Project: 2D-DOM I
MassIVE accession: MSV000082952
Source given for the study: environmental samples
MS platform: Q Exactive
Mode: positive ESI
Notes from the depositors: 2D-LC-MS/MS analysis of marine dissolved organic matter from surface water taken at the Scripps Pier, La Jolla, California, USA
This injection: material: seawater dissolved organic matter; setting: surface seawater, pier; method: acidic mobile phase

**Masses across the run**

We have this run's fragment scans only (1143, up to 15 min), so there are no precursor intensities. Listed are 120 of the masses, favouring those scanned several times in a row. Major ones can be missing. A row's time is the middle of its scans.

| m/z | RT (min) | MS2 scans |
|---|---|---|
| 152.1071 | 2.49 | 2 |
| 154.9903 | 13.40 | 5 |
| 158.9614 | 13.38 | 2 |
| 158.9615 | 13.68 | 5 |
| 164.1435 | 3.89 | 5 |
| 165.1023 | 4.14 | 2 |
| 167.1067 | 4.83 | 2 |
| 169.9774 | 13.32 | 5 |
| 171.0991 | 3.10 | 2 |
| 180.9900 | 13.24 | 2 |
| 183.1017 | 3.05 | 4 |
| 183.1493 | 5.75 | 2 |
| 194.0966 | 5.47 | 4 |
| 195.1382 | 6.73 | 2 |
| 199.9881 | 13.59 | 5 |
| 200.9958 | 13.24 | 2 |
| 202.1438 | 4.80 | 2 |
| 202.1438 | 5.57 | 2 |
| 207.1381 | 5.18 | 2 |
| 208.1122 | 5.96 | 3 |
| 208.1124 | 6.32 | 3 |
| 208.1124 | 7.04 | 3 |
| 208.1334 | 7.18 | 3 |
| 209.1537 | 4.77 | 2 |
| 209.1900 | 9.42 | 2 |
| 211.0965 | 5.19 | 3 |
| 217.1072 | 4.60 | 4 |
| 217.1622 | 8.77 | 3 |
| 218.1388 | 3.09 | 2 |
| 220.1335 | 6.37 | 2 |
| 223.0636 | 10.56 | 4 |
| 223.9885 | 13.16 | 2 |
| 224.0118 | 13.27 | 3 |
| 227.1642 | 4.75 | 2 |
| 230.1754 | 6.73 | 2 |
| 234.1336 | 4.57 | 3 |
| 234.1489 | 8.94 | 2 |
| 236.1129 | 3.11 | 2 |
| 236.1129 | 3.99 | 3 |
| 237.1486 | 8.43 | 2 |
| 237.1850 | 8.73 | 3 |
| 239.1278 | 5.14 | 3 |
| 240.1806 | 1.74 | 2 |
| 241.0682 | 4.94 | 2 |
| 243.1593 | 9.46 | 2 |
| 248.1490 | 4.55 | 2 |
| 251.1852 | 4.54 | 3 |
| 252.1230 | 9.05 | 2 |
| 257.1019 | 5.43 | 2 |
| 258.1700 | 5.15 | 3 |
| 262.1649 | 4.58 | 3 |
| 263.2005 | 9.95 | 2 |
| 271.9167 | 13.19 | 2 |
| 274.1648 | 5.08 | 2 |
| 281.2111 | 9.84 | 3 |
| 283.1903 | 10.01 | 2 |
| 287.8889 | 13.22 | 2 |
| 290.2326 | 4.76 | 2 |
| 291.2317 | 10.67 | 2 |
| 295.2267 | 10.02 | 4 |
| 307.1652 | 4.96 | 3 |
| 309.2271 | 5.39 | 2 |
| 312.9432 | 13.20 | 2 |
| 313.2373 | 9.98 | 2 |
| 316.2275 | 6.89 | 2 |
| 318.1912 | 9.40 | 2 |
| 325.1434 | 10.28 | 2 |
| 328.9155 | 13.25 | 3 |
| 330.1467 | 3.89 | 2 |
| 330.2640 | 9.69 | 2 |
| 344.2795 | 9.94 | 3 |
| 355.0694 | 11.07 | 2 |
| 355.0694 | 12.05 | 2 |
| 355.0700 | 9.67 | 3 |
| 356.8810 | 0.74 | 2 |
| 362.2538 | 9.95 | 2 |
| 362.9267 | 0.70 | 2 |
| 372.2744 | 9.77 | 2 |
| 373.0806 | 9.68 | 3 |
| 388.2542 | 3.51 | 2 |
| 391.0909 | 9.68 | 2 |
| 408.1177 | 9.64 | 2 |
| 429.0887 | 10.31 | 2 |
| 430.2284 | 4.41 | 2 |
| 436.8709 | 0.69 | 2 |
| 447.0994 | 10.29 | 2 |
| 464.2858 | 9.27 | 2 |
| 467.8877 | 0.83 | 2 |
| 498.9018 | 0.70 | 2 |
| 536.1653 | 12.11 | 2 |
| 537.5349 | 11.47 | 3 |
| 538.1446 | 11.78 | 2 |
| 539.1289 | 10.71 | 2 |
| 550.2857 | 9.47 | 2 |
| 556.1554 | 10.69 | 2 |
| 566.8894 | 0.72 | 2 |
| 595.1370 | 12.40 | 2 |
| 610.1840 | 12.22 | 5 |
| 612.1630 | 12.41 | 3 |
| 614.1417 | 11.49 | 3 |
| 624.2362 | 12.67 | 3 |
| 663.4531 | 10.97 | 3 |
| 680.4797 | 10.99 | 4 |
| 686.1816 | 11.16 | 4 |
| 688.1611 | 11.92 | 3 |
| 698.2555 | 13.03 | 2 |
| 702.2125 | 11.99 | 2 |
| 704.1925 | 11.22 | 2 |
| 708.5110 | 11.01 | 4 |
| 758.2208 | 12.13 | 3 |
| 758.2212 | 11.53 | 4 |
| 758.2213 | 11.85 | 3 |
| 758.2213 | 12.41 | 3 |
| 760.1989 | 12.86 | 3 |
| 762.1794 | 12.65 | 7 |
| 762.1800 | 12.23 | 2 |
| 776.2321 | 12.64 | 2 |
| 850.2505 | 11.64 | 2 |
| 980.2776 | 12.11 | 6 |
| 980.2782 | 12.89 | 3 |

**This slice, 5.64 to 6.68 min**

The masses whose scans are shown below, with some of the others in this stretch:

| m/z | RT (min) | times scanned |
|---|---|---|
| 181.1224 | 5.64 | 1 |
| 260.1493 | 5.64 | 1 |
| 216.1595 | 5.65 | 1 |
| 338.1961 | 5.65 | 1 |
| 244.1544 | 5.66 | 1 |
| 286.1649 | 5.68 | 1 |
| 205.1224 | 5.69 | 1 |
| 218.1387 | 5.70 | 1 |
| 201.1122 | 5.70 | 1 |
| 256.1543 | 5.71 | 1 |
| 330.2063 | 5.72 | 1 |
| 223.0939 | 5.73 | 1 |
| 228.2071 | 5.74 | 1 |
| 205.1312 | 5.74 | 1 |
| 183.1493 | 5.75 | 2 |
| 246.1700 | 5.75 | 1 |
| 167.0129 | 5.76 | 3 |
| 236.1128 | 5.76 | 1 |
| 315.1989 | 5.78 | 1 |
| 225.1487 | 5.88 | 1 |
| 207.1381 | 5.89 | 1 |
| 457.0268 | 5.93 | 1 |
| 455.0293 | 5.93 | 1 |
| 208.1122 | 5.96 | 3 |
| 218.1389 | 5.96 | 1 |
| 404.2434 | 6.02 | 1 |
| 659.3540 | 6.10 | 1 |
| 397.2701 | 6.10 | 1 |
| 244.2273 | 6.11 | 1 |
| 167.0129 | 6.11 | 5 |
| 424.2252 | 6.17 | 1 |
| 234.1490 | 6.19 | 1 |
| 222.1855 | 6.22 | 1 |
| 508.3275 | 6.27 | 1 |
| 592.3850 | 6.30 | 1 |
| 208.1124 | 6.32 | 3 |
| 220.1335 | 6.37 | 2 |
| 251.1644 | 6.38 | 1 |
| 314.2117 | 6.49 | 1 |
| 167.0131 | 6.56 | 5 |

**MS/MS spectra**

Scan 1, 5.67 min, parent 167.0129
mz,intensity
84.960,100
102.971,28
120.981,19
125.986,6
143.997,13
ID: Likely inorganic or metal-containing ion. Confidence 0.80.

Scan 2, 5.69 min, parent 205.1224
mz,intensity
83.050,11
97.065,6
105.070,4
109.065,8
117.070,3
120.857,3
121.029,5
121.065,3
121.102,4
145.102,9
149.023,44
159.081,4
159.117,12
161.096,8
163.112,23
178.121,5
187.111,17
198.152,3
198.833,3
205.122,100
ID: Composition C13H17O2+; not identified further. Confidence 0.99.
Peak formulas, by exact mass:
- 205.122: C13H17O2+ precursor
- 163.112: C11H15O+ loss of C2H2O
- 161.096: C11H13O+ loss of C2H4O
- 159.117: C12H15+ loss of CH2O2
- 159.081: C11H11O+ loss of C2H6O
- 145.102: C11H13+ loss of C2H4O2
- 121.102: C9H13+ loss of C4H4O2
- 121.065: C8H9O+ loss of C5H8O
- 121.029: C7H5O2+ loss of C6H12
- 117.070: C9H9+ loss of C4H8O2
- 109.065: C7H9O+ loss of C6H8O
- 105.070: C8H9+
- 97.065: C6H9O+
- 83.050: C5H7O+

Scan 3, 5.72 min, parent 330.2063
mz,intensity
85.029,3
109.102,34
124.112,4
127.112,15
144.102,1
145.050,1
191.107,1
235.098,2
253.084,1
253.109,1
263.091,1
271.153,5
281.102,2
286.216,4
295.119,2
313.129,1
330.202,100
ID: Ranked ion formulas (unconfirmed): C20H28NO3+, score 0.82. Top candidate: [M+H]+ of C20H27NO3. Assuming C20H28NO3+: peaks explained: 286.216 C19H28NO+, 127.112 C8H15O+, 124.112 C8H14N+, 109.102 C8H13+, 85.029 C4H5O2+. Precursor loses CO2 to 286.216.

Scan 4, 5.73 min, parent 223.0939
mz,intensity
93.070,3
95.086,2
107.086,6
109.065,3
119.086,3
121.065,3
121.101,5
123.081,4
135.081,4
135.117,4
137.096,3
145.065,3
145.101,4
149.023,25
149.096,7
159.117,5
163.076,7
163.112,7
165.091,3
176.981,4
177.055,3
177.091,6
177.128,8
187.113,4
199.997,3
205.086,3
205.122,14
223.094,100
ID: Tentative composition C10H16NaO4+.

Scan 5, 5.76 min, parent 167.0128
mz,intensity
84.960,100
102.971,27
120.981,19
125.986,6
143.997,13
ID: Likely inorganic or metal-containing ion. Confidence 0.80.

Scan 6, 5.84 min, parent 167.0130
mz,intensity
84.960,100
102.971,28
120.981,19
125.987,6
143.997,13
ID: Likely inorganic or metal-containing ion. Confidence 0.80.

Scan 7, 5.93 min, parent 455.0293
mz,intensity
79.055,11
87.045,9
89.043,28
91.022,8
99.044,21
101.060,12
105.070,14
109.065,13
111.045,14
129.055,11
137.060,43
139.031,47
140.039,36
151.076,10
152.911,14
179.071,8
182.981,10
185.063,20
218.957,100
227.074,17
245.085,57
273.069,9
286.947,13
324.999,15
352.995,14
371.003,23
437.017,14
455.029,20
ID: Low-mass fragments fit 129.055 C6H9O3+, 111.045 C6H7O2+, 109.065 C7H9O+, 105.070 C8H9+, 101.060 C5H9O2+, 99.044 C5H7O2+, 79.055 C6H7+.

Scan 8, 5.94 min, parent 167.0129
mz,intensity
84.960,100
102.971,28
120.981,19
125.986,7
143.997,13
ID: Likely inorganic or metal-containing ion. Confidence 0.80.

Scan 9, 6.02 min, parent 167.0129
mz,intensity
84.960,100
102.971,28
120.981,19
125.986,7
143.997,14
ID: Likely inorganic or metal-containing ion. Confidence 0.80.

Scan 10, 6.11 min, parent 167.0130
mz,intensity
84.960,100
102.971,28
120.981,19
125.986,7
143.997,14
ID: Likely inorganic or metal-containing ion. Confidence 0.80.

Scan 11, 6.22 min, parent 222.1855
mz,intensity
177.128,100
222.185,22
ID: Composition C14H24NO+; not identified further. Confidence 0.99.
Peak formulas, by exact mass:
- 222.185: C14H24NO+ precursor
- 177.128: C12H17O+ loss of C2H7N

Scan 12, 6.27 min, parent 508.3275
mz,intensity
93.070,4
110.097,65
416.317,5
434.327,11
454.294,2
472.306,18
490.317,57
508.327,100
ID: Composition C28H46NO7+; not identified further. Confidence 1.00.
Peak formulas, by exact mass:
- 508.327: C28H46NO7+ precursor
- 490.317: C28H44NO6+ loss of H2O
- 472.306: C28H42NO5+ loss of 2 H2O
- 434.327: C26H44NO4+ loss of C2H2O3
- 416.317: C26H42NO3+ loss of C2H4O4
- 110.097: C7H12N+
- 93.070: C7H9+

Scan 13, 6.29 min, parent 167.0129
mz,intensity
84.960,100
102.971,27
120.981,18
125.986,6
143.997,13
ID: Likely inorganic or metal-containing ion. Confidence 0.80.

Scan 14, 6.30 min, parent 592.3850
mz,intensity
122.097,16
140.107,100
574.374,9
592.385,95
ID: Composition C33H54NO8+; not identified further. Confidence 0.91.
Peak formulas, by exact mass:
- 592.385: C33H54NO8+ precursor
- 574.374: C33H52NO7+ loss of H2O
- 140.107: C8H14NO+
- 122.097: C8H12N+

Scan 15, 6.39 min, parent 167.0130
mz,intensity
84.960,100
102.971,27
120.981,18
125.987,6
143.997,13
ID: Likely inorganic or metal-containing ion. Confidence 0.80.

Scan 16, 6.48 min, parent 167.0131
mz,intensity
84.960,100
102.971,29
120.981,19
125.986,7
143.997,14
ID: Likely inorganic or metal-containing ion. Confidence 0.80.

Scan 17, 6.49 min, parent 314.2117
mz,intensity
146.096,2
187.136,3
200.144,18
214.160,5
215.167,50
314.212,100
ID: Ion C20H28NO2+; neutral C20H27NO2, RDBE 8; structure open.
Peak formulas, by exact mass:
- 314.212: C20H28NO2+ precursor
- 215.167: C15H21N+•
- 214.160: C15H20N+
- 200.144: C14H18N+
- 146.096: C10H12N+

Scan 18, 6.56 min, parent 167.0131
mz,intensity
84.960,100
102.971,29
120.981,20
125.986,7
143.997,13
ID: Likely inorganic or metal-containing ion. Confidence 0.80.

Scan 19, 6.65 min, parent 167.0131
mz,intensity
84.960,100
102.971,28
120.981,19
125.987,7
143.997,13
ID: Likely inorganic or metal-containing ion. Confidence 0.80.

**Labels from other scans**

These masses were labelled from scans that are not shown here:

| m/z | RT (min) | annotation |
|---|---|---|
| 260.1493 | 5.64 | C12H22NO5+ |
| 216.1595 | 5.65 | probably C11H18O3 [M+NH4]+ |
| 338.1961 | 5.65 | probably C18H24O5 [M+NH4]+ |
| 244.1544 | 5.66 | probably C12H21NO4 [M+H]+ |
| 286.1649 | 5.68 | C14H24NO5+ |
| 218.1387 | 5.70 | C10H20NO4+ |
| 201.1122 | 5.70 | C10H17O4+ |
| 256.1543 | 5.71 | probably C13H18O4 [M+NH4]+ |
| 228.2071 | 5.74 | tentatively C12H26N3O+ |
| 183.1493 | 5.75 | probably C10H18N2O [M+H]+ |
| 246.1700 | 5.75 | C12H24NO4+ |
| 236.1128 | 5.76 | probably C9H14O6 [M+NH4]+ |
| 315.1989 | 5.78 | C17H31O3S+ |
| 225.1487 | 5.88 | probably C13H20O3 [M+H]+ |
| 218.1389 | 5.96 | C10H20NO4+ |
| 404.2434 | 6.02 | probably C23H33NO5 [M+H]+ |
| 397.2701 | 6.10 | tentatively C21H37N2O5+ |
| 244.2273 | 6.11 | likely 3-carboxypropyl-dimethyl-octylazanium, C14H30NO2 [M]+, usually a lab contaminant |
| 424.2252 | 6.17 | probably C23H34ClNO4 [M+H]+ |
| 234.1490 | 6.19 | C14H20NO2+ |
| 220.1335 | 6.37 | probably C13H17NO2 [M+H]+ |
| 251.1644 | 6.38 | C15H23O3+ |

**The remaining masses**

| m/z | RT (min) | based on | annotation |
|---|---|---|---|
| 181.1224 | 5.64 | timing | probably [M+H-H2O]+ of the molecule that gives 216.1595 (C11H18O3) |
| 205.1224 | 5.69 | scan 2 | C13H17O2+ |
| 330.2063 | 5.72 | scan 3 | unlabelled |
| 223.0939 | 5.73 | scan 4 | tentatively C10H16NaO4+ |
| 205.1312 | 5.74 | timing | probably [M+Na]+ of the molecule that gives 183.1493 (C10H18N2O) |
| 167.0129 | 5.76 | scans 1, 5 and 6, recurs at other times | probably an inorganic or metal-containing ion (perhaps background, or a peak's tail) |
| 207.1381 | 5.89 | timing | probably [M+H-H2O]+ of the molecule that gives 225.1487 (C13H20O3) |
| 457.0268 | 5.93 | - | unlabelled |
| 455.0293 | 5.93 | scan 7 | unlabelled |
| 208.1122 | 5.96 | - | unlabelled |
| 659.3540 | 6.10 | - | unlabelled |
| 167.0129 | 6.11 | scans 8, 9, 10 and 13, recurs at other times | probably an inorganic or metal-containing ion (perhaps background, or a peak's tail) |
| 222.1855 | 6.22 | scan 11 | C14H24NO+ |
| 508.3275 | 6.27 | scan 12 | C28H46NO7+ |
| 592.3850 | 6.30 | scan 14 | C33H54NO8+ |
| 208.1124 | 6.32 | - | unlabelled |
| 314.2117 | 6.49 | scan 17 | C20H28NO2+ |
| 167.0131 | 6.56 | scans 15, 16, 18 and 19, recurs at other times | probably an inorganic or metal-containing ion (perhaps background, or a peak's tail) |

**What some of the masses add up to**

- At 5.65 min, 2 masses probably come from one molecule, C11H18O3: 216.1595 [M+NH4]+ and 181.1224 [M+H-H2O]+.
- At 5.75 min, 2 masses probably come from one molecule, C10H18N2O: 183.1493 [M+H]+ and 205.1312 [M+Na]+.
- At 5.88 min, 2 masses probably come from one molecule, C13H20O3: 225.1487 [M+H]+ and 207.1381 [M+H-H2O]+.